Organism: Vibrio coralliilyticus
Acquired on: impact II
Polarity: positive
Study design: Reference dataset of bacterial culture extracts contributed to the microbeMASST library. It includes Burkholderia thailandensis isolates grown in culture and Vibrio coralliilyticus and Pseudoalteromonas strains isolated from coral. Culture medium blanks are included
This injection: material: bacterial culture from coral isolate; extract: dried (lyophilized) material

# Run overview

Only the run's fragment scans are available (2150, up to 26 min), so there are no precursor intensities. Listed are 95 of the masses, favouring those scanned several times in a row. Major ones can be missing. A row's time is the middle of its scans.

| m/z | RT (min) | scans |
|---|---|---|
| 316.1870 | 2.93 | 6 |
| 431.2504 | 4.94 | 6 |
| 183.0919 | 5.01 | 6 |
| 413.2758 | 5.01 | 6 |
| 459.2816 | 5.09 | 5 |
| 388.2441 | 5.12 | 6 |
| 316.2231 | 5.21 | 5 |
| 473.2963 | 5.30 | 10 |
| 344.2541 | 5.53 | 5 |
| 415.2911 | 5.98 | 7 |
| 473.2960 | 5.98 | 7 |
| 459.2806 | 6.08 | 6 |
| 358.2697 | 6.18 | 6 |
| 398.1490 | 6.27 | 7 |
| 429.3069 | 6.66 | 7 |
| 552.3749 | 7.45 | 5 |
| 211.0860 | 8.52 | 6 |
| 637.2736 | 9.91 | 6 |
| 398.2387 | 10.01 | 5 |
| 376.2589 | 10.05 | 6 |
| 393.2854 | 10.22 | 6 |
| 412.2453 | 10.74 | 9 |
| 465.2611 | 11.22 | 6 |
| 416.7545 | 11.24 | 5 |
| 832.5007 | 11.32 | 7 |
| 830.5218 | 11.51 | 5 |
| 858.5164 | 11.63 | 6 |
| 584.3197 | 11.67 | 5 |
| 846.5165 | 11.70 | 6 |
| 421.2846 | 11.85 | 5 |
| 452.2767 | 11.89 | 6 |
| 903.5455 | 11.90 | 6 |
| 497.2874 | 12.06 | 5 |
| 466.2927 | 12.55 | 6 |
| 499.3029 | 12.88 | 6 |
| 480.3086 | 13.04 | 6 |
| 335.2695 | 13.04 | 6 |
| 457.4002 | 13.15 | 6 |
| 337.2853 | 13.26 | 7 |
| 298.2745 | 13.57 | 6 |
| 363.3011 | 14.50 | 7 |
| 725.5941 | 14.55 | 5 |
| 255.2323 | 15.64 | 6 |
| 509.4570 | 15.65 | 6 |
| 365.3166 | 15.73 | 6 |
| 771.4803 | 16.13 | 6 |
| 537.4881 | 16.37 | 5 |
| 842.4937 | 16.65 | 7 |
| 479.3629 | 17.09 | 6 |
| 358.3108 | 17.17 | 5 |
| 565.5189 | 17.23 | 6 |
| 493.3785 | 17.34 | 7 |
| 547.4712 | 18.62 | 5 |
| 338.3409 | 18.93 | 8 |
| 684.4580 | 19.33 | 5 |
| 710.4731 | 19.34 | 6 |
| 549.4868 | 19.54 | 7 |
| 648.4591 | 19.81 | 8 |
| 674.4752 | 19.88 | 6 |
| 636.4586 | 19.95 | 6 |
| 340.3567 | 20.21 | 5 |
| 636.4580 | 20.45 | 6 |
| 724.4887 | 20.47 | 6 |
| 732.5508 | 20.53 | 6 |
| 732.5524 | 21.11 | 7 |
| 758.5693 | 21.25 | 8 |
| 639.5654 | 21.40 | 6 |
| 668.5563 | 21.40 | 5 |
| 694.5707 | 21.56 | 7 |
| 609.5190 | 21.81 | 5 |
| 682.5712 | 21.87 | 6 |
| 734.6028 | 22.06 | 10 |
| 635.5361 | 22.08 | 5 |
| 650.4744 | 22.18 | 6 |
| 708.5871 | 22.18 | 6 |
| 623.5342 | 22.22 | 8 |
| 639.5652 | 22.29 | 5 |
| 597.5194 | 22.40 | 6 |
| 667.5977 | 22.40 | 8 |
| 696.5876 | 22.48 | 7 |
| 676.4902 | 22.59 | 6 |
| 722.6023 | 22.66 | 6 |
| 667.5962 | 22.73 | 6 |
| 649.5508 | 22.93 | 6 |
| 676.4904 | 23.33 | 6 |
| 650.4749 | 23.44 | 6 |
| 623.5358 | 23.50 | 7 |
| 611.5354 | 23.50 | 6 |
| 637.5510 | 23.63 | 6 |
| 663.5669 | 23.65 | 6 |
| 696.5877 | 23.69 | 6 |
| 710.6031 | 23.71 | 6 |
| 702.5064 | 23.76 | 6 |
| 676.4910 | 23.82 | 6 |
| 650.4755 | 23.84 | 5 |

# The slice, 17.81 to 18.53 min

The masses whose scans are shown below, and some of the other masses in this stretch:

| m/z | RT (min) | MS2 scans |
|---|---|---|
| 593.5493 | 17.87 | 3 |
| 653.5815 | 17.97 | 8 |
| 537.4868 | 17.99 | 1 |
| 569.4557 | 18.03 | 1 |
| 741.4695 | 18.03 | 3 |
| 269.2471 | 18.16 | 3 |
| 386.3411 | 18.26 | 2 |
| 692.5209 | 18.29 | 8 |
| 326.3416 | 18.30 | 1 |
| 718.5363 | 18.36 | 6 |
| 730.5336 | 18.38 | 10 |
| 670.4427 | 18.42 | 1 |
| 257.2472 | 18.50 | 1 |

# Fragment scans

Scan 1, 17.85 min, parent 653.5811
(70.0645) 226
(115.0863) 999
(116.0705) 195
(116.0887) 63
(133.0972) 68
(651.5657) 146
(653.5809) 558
Ion C39H77N2O5+, likely [M+H]+ of C39H76N2O5; structure open. Estimated probability 0.97. Likely class: Carboxylic acids and derivatives.
Chance of each structure for C39H76N2O5 [M+H]+:
15% CCCCCCCCCCCCCCCCC(=O)OC(CCCCCCCCCCCCCC)CC(=O)NC(CCCN)C(=O)O
6% CC(C)CCCCCCCCCCCCCC(=O)OC(CCCCCCCCCCCC(C)C)CC(=O)NC(CCCN)C(=O)O (in silico)
3% CCCCCCCCCCCCCCCCC(=O)OC(CCCCCCCC)CCCCCCCC(=O)NC(CCCN)C(=O)O
76% not listed
Peak formulas, by exact mass:
70.0645 = C4H8N+
115.0863 = C5H11N2O+
116.0705 = C5H10NO2+
133.0972 = C5H13N2O2+
653.5809 = precursor

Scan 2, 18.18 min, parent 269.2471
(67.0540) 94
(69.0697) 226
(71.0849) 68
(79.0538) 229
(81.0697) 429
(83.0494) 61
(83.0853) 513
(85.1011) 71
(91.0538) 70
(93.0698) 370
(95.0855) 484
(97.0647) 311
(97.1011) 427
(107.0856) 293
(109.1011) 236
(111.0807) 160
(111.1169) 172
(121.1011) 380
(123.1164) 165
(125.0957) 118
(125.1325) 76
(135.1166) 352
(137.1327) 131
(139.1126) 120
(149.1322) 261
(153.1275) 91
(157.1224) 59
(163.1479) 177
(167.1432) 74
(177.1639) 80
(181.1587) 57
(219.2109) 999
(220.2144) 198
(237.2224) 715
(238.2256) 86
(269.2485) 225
Ion formula C17H33O2+; adduct and structure open. Estimated probability 1.00. Likely class: Fatty Acyls.
Peak formulas, by exact mass:
67.0540 = C5H7+
69.0697 = C5H9+
71.0849 = C5H11+
79.0538 = C6H7+
81.0697 = C6H9+
83.0494 = C5H7O+
83.0853 = C6H11+
85.1011 = C6H13+
91.0538 = C7H7+
93.0698 = C7H9+
95.0855 = C7H11+
97.0647 = C6H9O+
97.1011 = C7H13+
107.0856 = C8H11+
109.1011 = C8H13+
111.0807 = C7H11O+
111.1169 = C8H15+
121.1011 = C9H13+
123.1164 = C9H15+
125.0957 = C8H13O+
125.1325 = C9H17+
135.1166 = C10H15+
137.1327 = C10H17+
139.1126 = C9H15O+
153.1275 = C10H17O+
157.1224 = C9H17O2+
167.1432 = C11H19O+
181.1587 = C12H21O+ loss of C5H12O
219.2109 = C16H27+
237.2224 = C16H29O+ loss of CH4O
269.2485 = precursor

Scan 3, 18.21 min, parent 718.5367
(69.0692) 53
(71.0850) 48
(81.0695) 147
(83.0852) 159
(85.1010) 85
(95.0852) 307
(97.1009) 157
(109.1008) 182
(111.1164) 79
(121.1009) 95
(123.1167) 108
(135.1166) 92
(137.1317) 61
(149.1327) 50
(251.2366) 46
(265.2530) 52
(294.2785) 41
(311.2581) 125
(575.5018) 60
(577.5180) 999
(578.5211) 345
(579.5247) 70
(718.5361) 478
Fragments are those of a phosphatidylethanolamine. Mass fits PE 34:1, C39H76NO8P, as [M+H]+.
Peak formulas, by exact mass:
69.0692 = C5H9+
71.0850 = C5H11+
81.0695 = C6H9+
83.0852 = C6H11+
85.1010 = C6H13+
95.0852 = C7H11+
97.1009 = C7H13+
109.1008 = C8H13+
111.1164 = C8H15+
121.1009 = C9H13+
123.1167 = C9H15+
135.1166 = C10H15+
137.1317 = C10H17+
149.1327 = C11H17+
251.2366 = C17H31O+
265.2530 = C18H33O+
294.2785 = C19H36NO+
311.2581 = C19H35O3+
575.5018 = C37H67O4+
577.5180 = C37H69O4+
718.5361 = precursor

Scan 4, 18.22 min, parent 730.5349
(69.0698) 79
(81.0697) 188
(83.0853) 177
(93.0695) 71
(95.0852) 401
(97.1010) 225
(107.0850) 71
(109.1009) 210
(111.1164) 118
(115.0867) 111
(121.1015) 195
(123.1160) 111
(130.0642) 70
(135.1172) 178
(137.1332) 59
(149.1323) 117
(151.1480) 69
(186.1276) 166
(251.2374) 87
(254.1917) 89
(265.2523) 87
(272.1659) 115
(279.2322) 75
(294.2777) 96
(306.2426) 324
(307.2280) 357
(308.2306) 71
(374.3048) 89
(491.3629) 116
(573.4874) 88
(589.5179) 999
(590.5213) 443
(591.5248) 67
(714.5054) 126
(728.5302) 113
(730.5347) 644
Fragments are those of a phosphatidylethanolamine. Mass fits PE 35:2, C40H76NO8P, as [M+H]+.
Peak formulas, by exact mass:
69.0698 = C5H9+
81.0697 = C6H9+
83.0853 = C6H11+
93.0695 = C7H9+
95.0852 = C7H11+
97.1010 = C7H13+
107.0850 = C8H11+
109.1009 = C8H13+
111.1164 = C8H15+
121.1015 = C9H13+
123.1160 = C9H15+
130.0642 = C9H8N+
135.1172 = C10H15+
137.1332 = C10H17+
149.1323 = C11H17+
151.1480 = C11H19+
186.1276 = C13H16N+
251.2374 = C17H31O+
254.1917 = C18H24N+
265.2523 = C18H33O+
272.1659 = C17H22NO2+
279.2322 = C18H31O2+
294.2777 = C19H36NO+
306.2426 = C19H32NO2+
307.2280 = C19H31O3+
374.3048 = C24H40NO2+
573.4874 = C37H65O4+
589.5179 = C38H69O4+
714.5054 = C39H73NO8P+ loss of CH4

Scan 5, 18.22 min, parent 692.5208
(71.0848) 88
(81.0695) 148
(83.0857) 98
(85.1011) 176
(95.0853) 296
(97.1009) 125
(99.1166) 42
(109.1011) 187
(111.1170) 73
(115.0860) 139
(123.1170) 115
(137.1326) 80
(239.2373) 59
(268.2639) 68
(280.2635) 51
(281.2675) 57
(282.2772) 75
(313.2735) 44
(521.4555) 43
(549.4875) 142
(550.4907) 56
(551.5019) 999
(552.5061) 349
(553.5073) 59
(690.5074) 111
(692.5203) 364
Fragments are those of a phosphatidylethanolamine. Mass fits PE 32:0, C37H74NO8P, as [M+H]+.
Peak formulas, by exact mass:
71.0848 = C5H11+
81.0695 = C6H9+
83.0857 = C6H11+
85.1011 = C6H13+
95.0853 = C7H11+
97.1009 = C7H13+
99.1166 = C7H15+
109.1011 = C8H13+
111.1170 = C8H15+
123.1170 = C9H15+
137.1326 = C10H17+
239.2373 = C16H31O+
268.2639 = C17H34NO+
280.2635 = C18H34NO+
282.2772 = C18H36NO+
313.2735 = C19H37O3+
521.4555 = C33H61O4+
549.4875 = C35H65O4+
551.5019 = C35H67O4+
692.5203 = precursor

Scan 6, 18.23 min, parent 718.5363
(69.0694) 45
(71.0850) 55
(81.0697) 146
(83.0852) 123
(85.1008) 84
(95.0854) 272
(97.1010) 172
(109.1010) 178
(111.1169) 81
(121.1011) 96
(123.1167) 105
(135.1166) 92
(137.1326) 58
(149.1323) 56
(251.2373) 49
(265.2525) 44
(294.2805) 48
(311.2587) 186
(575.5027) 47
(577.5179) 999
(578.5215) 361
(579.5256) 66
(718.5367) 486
Level 3: PE 34:1 | C39H76NO8P | [M+H]+.
Peak formulas, by exact mass:
69.0694 = C5H9+
71.0850 = C5H11+
81.0697 = C6H9+
83.0852 = C6H11+
85.1008 = C6H13+
95.0854 = C7H11+
97.1010 = C7H13+
109.1010 = C8H13+
111.1169 = C8H15+
121.1011 = C9H13+
123.1167 = C9H15+
135.1166 = C10H15+
137.1326 = C10H17+
149.1323 = C11H17+
251.2373 = C17H31O+
265.2525 = C18H33O+
294.2805 = C19H36NO+
311.2587 = C19H35O3+
575.5027 = C37H67O4+
577.5179 = C37H69O4+
718.5367 = precursor

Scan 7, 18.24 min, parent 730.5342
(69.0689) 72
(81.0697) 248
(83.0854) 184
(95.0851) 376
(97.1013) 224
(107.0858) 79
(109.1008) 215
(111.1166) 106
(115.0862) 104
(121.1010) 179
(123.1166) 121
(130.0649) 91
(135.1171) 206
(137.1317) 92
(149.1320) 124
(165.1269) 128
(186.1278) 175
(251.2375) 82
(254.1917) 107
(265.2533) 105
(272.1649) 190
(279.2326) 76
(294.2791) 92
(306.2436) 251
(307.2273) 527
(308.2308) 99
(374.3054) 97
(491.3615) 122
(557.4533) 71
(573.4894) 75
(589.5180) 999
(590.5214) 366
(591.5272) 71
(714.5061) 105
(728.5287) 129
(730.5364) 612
Lipid: PE 35:2 (C40H76NO8P, [M+H]+).
Peak formulas, by exact mass:
69.0689 = C5H9+
81.0697 = C6H9+
83.0854 = C6H11+
95.0851 = C7H11+
97.1013 = C7H13+
107.0858 = C8H11+
109.1008 = C8H13+
111.1166 = C8H15+
121.1010 = C9H13+
123.1166 = C9H15+
130.0649 = C9H8N+
135.1171 = C10H15+
137.1317 = C10H17+
149.1320 = C11H17+
165.1269 = C11H17O+
186.1278 = C13H16N+
251.2375 = C17H31O+
254.1917 = C18H24N+
265.2533 = C18H33O+
272.1649 = C17H22NO2+
279.2326 = C18H31O2+
294.2791 = C19H36NO+
306.2436 = C19H32NO2+
307.2273 = C19H31O3+
374.3054 = C24H40NO2+
573.4894 = C37H65O4+
589.5180 = C38H69O4+
714.5061 = C39H73NO8P+ loss of CH4
730.5364 = precursor

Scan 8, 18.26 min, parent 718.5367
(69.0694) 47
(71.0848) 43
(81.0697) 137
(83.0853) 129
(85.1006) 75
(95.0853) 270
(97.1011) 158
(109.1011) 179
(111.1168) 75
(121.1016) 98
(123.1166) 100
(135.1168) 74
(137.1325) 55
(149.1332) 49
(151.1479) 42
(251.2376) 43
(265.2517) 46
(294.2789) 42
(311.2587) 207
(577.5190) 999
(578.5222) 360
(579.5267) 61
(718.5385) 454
phosphatidylethanolamine; PE 34:1; C39H76NO8P; [M+H]+.
Peak formulas, by exact mass:
69.0694 = C5H9+
71.0848 = C5H11+
81.0697 = C6H9+
83.0853 = C6H11+
85.1006 = C6H13+
95.0853 = C7H11+
97.1011 = C7H13+
109.1011 = C8H13+
111.1168 = C8H15+
121.1016 = C9H13+
123.1166 = C9H15+
135.1168 = C10H15+
137.1325 = C10H17+
149.1332 = C11H17+
151.1479 = C11H19+
251.2376 = C17H31O+
265.2517 = C18H33O+
294.2789 = C19H36NO+
311.2587 = C19H35O3+
577.5190 = C37H69O4+
718.5385 = precursor

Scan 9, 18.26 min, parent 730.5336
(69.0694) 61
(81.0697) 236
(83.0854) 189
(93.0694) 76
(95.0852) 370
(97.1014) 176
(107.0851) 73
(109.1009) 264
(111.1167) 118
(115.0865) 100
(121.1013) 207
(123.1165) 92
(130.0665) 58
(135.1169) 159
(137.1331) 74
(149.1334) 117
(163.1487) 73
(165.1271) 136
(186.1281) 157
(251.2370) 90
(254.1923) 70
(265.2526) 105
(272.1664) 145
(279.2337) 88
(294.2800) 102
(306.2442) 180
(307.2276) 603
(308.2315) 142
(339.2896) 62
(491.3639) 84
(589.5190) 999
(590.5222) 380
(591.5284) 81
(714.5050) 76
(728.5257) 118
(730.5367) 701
PE 35:2, C40H76NO8P, [M+H]+; phosphatidylethanolamine by its class-specific fragments.
Peak formulas, by exact mass:
69.0694 = C5H9+
81.0697 = C6H9+
83.0854 = C6H11+
93.0694 = C7H9+
95.0852 = C7H11+
97.1014 = C7H13+
107.0851 = C8H11+
109.1009 = C8H13+
111.1167 = C8H15+
121.1013 = C9H13+
123.1165 = C9H15+
135.1169 = C10H15+
137.1331 = C10H17+
149.1334 = C11H17+
163.1487 = C12H19+
165.1271 = C11H17O+
186.1281 = C13H16N+
251.2370 = C17H31O+
254.1923 = C18H24N+
265.2526 = C18H33O+
272.1664 = C17H22NO2+
279.2337 = C18H31O2+
294.2800 = C19H36NO+
306.2442 = C19H32NO2+
307.2276 = C19H31O3+
339.2896 = C21H39O3+
589.5190 = C38H69O4+
714.5050 = C39H73NO8P+ loss of CH4
730.5367 = precursor

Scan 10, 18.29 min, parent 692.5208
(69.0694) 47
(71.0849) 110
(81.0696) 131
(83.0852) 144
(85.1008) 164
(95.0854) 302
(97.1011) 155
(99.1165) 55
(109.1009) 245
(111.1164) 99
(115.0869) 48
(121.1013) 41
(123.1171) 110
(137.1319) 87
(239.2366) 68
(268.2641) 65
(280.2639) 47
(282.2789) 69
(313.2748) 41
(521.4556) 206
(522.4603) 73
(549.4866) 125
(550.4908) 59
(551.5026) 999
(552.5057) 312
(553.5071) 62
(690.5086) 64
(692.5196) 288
Fragments are those of a phosphatidylethanolamine. Mass fits PE 32:0, C37H74NO8P, as [M+H]+.
Peak formulas, by exact mass:
69.0694 = C5H9+
71.0849 = C5H11+
81.0696 = C6H9+
83.0852 = C6H11+
85.1008 = C6H13+
95.0854 = C7H11+
97.1011 = C7H13+
99.1165 = C7H15+
109.1009 = C8H13+
111.1164 = C8H15+
121.1013 = C9H13+
123.1171 = C9H15+
137.1319 = C10H17+
239.2366 = C16H31O+
268.2641 = C17H34NO+
280.2639 = C18H34NO+
282.2789 = C18H36NO+
313.2748 = C19H37O3+
521.4556 = C33H61O4+
549.4866 = C35H65O4+
551.5026 = C35H67O4+
692.5196 = precursor

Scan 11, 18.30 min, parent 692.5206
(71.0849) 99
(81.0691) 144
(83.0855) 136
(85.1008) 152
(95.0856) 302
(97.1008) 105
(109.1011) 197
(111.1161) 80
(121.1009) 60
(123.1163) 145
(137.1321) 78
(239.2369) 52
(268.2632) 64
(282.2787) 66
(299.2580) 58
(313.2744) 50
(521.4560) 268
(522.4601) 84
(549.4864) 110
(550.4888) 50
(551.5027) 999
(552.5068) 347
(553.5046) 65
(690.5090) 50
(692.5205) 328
Level 3: PE 32:0 | C37H74NO8P | [M+H]+.
Peak formulas, by exact mass:
71.0849 = C5H11+
81.0691 = C6H9+
83.0855 = C6H11+
85.1008 = C6H13+
95.0856 = C7H11+
97.1008 = C7H13+
109.1011 = C8H13+
111.1161 = C8H15+
121.1009 = C9H13+
123.1163 = C9H15+
137.1321 = C10H17+
239.2369 = C16H31O+
268.2632 = C17H34NO+
282.2787 = C18H36NO+
299.2580 = C18H35O3+
313.2744 = C19H37O3+
521.4560 = C33H61O4+
549.4864 = C35H65O4+
551.5027 = C35H67O4+
692.5205 = precursor

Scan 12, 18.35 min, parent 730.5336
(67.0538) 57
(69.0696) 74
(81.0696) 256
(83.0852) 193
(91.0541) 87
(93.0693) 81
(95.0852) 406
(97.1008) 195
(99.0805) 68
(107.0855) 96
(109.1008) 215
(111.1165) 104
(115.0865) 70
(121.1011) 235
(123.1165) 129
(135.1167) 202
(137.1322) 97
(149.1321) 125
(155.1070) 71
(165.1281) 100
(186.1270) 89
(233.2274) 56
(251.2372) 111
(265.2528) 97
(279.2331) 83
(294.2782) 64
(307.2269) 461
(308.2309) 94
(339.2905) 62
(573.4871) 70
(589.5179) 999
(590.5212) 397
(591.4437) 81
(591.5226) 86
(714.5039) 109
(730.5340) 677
[M+H]+ of PE 35:2, C40H76NO8P (rule-based lipid annotation).
Peak formulas, by exact mass:
67.0538 = C5H7+
69.0696 = C5H9+
81.0696 = C6H9+
83.0852 = C6H11+
91.0541 = C7H7+
93.0693 = C7H9+
95.0852 = C7H11+
97.1008 = C7H13+
99.0805 = C6H11O+
107.0855 = C8H11+
109.1008 = C8H13+
111.1165 = C8H15+
121.1011 = C9H13+
123.1165 = C9H15+
135.1167 = C10H15+
137.1322 = C10H17+
149.1321 = C11H17+
155.1070 = C9H15O2+
165.1281 = C11H17O+
186.1270 = C13H16N+
233.2274 = C17H29+
251.2372 = C17H31O+
265.2528 = C18H33O+
279.2331 = C18H31O2+
294.2782 = C19H36NO+
307.2269 = C19H31O3+
339.2905 = C21H39O3+
573.4871 = C37H65O4+
589.5179 = C38H69O4+
714.5039 = C39H73NO8P+ loss of CH4
730.5340 = precursor

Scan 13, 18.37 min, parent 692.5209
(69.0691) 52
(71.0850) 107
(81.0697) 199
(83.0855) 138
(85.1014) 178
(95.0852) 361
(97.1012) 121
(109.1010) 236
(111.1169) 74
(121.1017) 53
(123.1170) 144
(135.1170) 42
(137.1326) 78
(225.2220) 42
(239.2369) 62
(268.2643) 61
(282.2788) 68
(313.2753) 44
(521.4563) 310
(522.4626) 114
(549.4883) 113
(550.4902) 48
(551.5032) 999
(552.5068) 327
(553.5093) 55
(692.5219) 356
[M+H]+ of PE 32:0, C37H74NO8P (rule-based lipid annotation).
Peak formulas, by exact mass:
69.0691 = C5H9+
71.0850 = C5H11+
81.0697 = C6H9+
83.0855 = C6H11+
85.1014 = C6H13+
95.0852 = C7H11+
97.1012 = C7H13+
109.1010 = C8H13+
111.1169 = C8H15+
121.1017 = C9H13+
123.1170 = C9H15+
135.1170 = C10H15+
137.1326 = C10H17+
225.2220 = C15H29O+
239.2369 = C16H31O+
268.2643 = C17H34NO+
282.2788 = C18H36NO+
313.2753 = C19H37O3+
521.4563 = C33H61O4+
549.4883 = C35H65O4+
551.5032 = C35H67O4+
692.5219 = precursor

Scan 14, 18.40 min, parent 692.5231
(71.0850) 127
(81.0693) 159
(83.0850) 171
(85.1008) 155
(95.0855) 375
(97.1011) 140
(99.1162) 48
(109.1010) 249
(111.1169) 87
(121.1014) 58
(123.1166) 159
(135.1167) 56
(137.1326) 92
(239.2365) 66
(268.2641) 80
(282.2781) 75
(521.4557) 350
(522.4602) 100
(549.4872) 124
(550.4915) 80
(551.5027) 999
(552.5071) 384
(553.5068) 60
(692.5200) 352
Level 3: PE 32:0 | C37H74NO8P | [M+H]+.
Peak formulas, by exact mass:
71.0850 = C5H11+
81.0693 = C6H9+
83.0850 = C6H11+
85.1008 = C6H13+
95.0855 = C7H11+
97.1011 = C7H13+
99.1162 = C7H15+
109.1010 = C8H13+
111.1169 = C8H15+
121.1014 = C9H13+
123.1166 = C9H15+
135.1167 = C10H15+
137.1326 = C10H17+
239.2365 = C16H31O+
268.2641 = C17H34NO+
282.2781 = C18H36NO+
521.4557 = C33H61O4+
549.4872 = C35H65O4+
550.4915 = C31H69NO4P+
551.5027 = C35H67O4+
692.5200 = precursor

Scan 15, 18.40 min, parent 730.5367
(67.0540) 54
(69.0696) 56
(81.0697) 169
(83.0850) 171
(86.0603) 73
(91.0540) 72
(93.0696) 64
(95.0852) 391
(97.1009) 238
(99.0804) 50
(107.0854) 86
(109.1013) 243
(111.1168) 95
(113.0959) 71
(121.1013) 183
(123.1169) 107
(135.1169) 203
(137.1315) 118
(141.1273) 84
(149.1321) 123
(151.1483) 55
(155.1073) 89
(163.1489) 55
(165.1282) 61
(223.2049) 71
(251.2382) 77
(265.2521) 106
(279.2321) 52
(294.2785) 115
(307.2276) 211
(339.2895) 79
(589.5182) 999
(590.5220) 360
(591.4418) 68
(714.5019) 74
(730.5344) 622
[M+H]+ of PE 35:2, C40H76NO8P (rule-based lipid annotation).
Peak formulas, by exact mass:
67.0540 = C5H7+
69.0696 = C5H9+
81.0697 = C6H9+
83.0850 = C6H11+
86.0603 = C4H8NO+
91.0540 = C7H7+
93.0696 = C7H9+
95.0852 = C7H11+
97.1009 = C7H13+
99.0804 = C6H11O+
107.0854 = C8H11+
109.1013 = C8H13+
111.1168 = C8H15+
113.0959 = C7H13O+
121.1013 = C9H13+
123.1169 = C9H15+
135.1169 = C10H15+
137.1315 = C10H17+
141.1273 = C9H17O+
149.1321 = C11H17+
151.1483 = C11H19+
155.1073 = C9H15O2+
163.1489 = C12H19+
165.1282 = C11H17O+
223.2049 = C15H27O+
251.2382 = C17H31O+
265.2521 = C18H33O+
279.2321 = C18H31O2+
294.2785 = C19H36NO+
307.2276 = C19H31O3+
339.2895 = C21H39O3+
589.5182 = C38H69O4+
591.4418 = C32H64O7P+
714.5019 = C39H73NO8P+ loss of CH4
730.5344 = precursor

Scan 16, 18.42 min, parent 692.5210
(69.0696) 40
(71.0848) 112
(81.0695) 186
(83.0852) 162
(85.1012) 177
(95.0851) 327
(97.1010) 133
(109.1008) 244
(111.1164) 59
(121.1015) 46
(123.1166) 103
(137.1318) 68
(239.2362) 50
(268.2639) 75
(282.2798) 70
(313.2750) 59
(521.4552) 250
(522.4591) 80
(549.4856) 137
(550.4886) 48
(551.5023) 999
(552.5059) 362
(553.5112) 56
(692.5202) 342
Fragments are those of a phosphatidylethanolamine. Mass fits PE 32:0, C37H74NO8P, as [M+H]+.
Peak formulas, by exact mass:
69.0696 = C5H9+
71.0848 = C5H11+
81.0695 = C6H9+
83.0852 = C6H11+
85.1012 = C6H13+
95.0851 = C7H11+
97.1010 = C7H13+
109.1008 = C8H13+
111.1164 = C8H15+
121.1015 = C9H13+
123.1166 = C9H15+
137.1318 = C10H17+
239.2362 = C16H31O+
268.2639 = C17H34NO+
282.2798 = C18H36NO+
313.2750 = C19H37O3+
521.4552 = C33H61O4+
549.4856 = C35H65O4+
551.5023 = C35H67O4+
692.5202 = precursor

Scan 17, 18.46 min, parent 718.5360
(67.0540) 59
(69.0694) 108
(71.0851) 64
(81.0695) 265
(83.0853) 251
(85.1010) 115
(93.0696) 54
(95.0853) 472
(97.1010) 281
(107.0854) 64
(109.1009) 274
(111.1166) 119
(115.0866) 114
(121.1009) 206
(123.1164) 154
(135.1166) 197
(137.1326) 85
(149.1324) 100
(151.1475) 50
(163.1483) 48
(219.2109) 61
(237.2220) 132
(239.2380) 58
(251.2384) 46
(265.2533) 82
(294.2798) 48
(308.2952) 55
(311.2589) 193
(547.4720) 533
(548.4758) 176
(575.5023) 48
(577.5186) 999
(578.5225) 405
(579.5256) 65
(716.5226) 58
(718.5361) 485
Level 3: PE 34:1 | C39H76NO8P | [M+H]+.
Peak formulas, by exact mass:
67.0540 = C5H7+
69.0694 = C5H9+
71.0851 = C5H11+
81.0695 = C6H9+
83.0853 = C6H11+
85.1010 = C6H13+
93.0696 = C7H9+
95.0853 = C7H11+
97.1010 = C7H13+
107.0854 = C8H11+
109.1009 = C8H13+
111.1166 = C8H15+
121.1009 = C9H13+
123.1164 = C9H15+
135.1166 = C10H15+
137.1326 = C10H17+
149.1324 = C11H17+
151.1475 = C11H19+
163.1483 = C12H19+
219.2109 = C16H27+
237.2220 = C16H29O+
239.2380 = C16H31O+
251.2384 = C17H31O+
265.2533 = C18H33O+
294.2798 = C19H36NO+
308.2952 = C20H38NO+
311.2589 = C19H35O3+
547.4720 = C35H63O4+
575.5023 = C37H67O4+
577.5186 = C37H69O4+
718.5361 = precursor

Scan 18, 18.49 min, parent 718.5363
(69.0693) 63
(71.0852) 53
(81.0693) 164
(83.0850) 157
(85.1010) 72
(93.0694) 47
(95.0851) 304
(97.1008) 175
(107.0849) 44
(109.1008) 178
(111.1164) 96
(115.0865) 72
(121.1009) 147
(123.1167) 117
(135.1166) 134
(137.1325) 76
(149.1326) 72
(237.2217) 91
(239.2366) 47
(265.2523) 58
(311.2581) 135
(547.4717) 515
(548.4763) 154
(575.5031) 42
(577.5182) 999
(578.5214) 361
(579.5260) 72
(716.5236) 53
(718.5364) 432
Lipid: PE 34:1 (C39H76NO8P, [M+H]+).
Peak formulas, by exact mass:
69.0693 = C5H9+
71.0852 = C5H11+
81.0693 = C6H9+
83.0850 = C6H11+
85.1010 = C6H13+
93.0694 = C7H9+
95.0851 = C7H11+
97.1008 = C7H13+
107.0849 = C8H11+
109.1008 = C8H13+
111.1164 = C8H15+
121.1009 = C9H13+
123.1167 = C9H15+
135.1166 = C10H15+
137.1325 = C10H17+
149.1326 = C11H17+
237.2217 = C16H29O+
239.2366 = C16H31O+
265.2523 = C18H33O+
311.2581 = C19H35O3+
547.4717 = C35H63O4+
575.5031 = C37H67O4+
577.5182 = C37H69O4+
718.5364 = precursor

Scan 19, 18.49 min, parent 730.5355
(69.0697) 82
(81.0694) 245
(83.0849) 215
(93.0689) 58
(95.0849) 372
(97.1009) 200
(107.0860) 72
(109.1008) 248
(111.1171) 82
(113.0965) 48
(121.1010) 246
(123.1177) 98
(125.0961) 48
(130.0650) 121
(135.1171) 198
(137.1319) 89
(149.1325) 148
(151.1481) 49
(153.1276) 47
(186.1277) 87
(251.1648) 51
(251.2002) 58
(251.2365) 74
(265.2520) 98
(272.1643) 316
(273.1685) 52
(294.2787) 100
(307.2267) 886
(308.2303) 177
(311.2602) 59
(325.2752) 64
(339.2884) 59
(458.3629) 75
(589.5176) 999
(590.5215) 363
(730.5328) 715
Lipid: PE 35:2 (C40H76NO8P, [M+H]+).
Peak formulas, by exact mass:
69.0697 = C5H9+
81.0694 = C6H9+
83.0849 = C6H11+
93.0689 = C7H9+
95.0849 = C7H11+
97.1009 = C7H13+
107.0860 = C8H11+
109.1008 = C8H13+
111.1171 = C8H15+
113.0965 = C7H13O+
121.1010 = C9H13+
123.1177 = C9H15+
125.0961 = C8H13O+
130.0650 = C9H8N+
135.1171 = C10H15+
137.1319 = C10H17+
149.1325 = C11H17+
151.1481 = C11H19+
153.1276 = C10H17O+
186.1277 = C13H16N+
251.1648 = C15H23O3+
251.2002 = C16H27O2+
251.2365 = C17H31O+
265.2520 = C18H33O+
294.2787 = C19H36NO+
307.2267 = C19H31O3+
325.2752 = C20H37O3+
339.2884 = C21H39O3+
589.5176 = C38H69O4+
730.5328 = precursor

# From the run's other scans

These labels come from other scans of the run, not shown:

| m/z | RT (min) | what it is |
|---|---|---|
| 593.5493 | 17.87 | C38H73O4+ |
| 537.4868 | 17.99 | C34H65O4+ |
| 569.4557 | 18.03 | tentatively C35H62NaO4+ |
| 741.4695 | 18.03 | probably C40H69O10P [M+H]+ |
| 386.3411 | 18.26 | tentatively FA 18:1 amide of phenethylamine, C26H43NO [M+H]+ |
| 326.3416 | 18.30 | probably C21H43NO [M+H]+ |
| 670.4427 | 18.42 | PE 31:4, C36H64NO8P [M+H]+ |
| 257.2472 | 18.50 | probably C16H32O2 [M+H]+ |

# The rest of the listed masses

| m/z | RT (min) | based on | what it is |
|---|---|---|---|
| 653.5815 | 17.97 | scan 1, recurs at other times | probably C39H76N2O5 [M+H]+ (perhaps background, or a peak's tail) |
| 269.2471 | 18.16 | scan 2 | C17H33O2+ |
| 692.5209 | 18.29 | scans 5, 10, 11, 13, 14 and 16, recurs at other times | PE 32:0, C37H74NO8P [M+H]+ (perhaps background, or a peak's tail) |
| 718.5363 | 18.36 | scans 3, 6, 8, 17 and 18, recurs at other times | PE 34:1, C39H76NO8P [M+H]+ (perhaps background, or a peak's tail) |
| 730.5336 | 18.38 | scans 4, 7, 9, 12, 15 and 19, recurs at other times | PE 35:2, C40H76NO8P [M+H]+ (perhaps background, or a peak's tail) |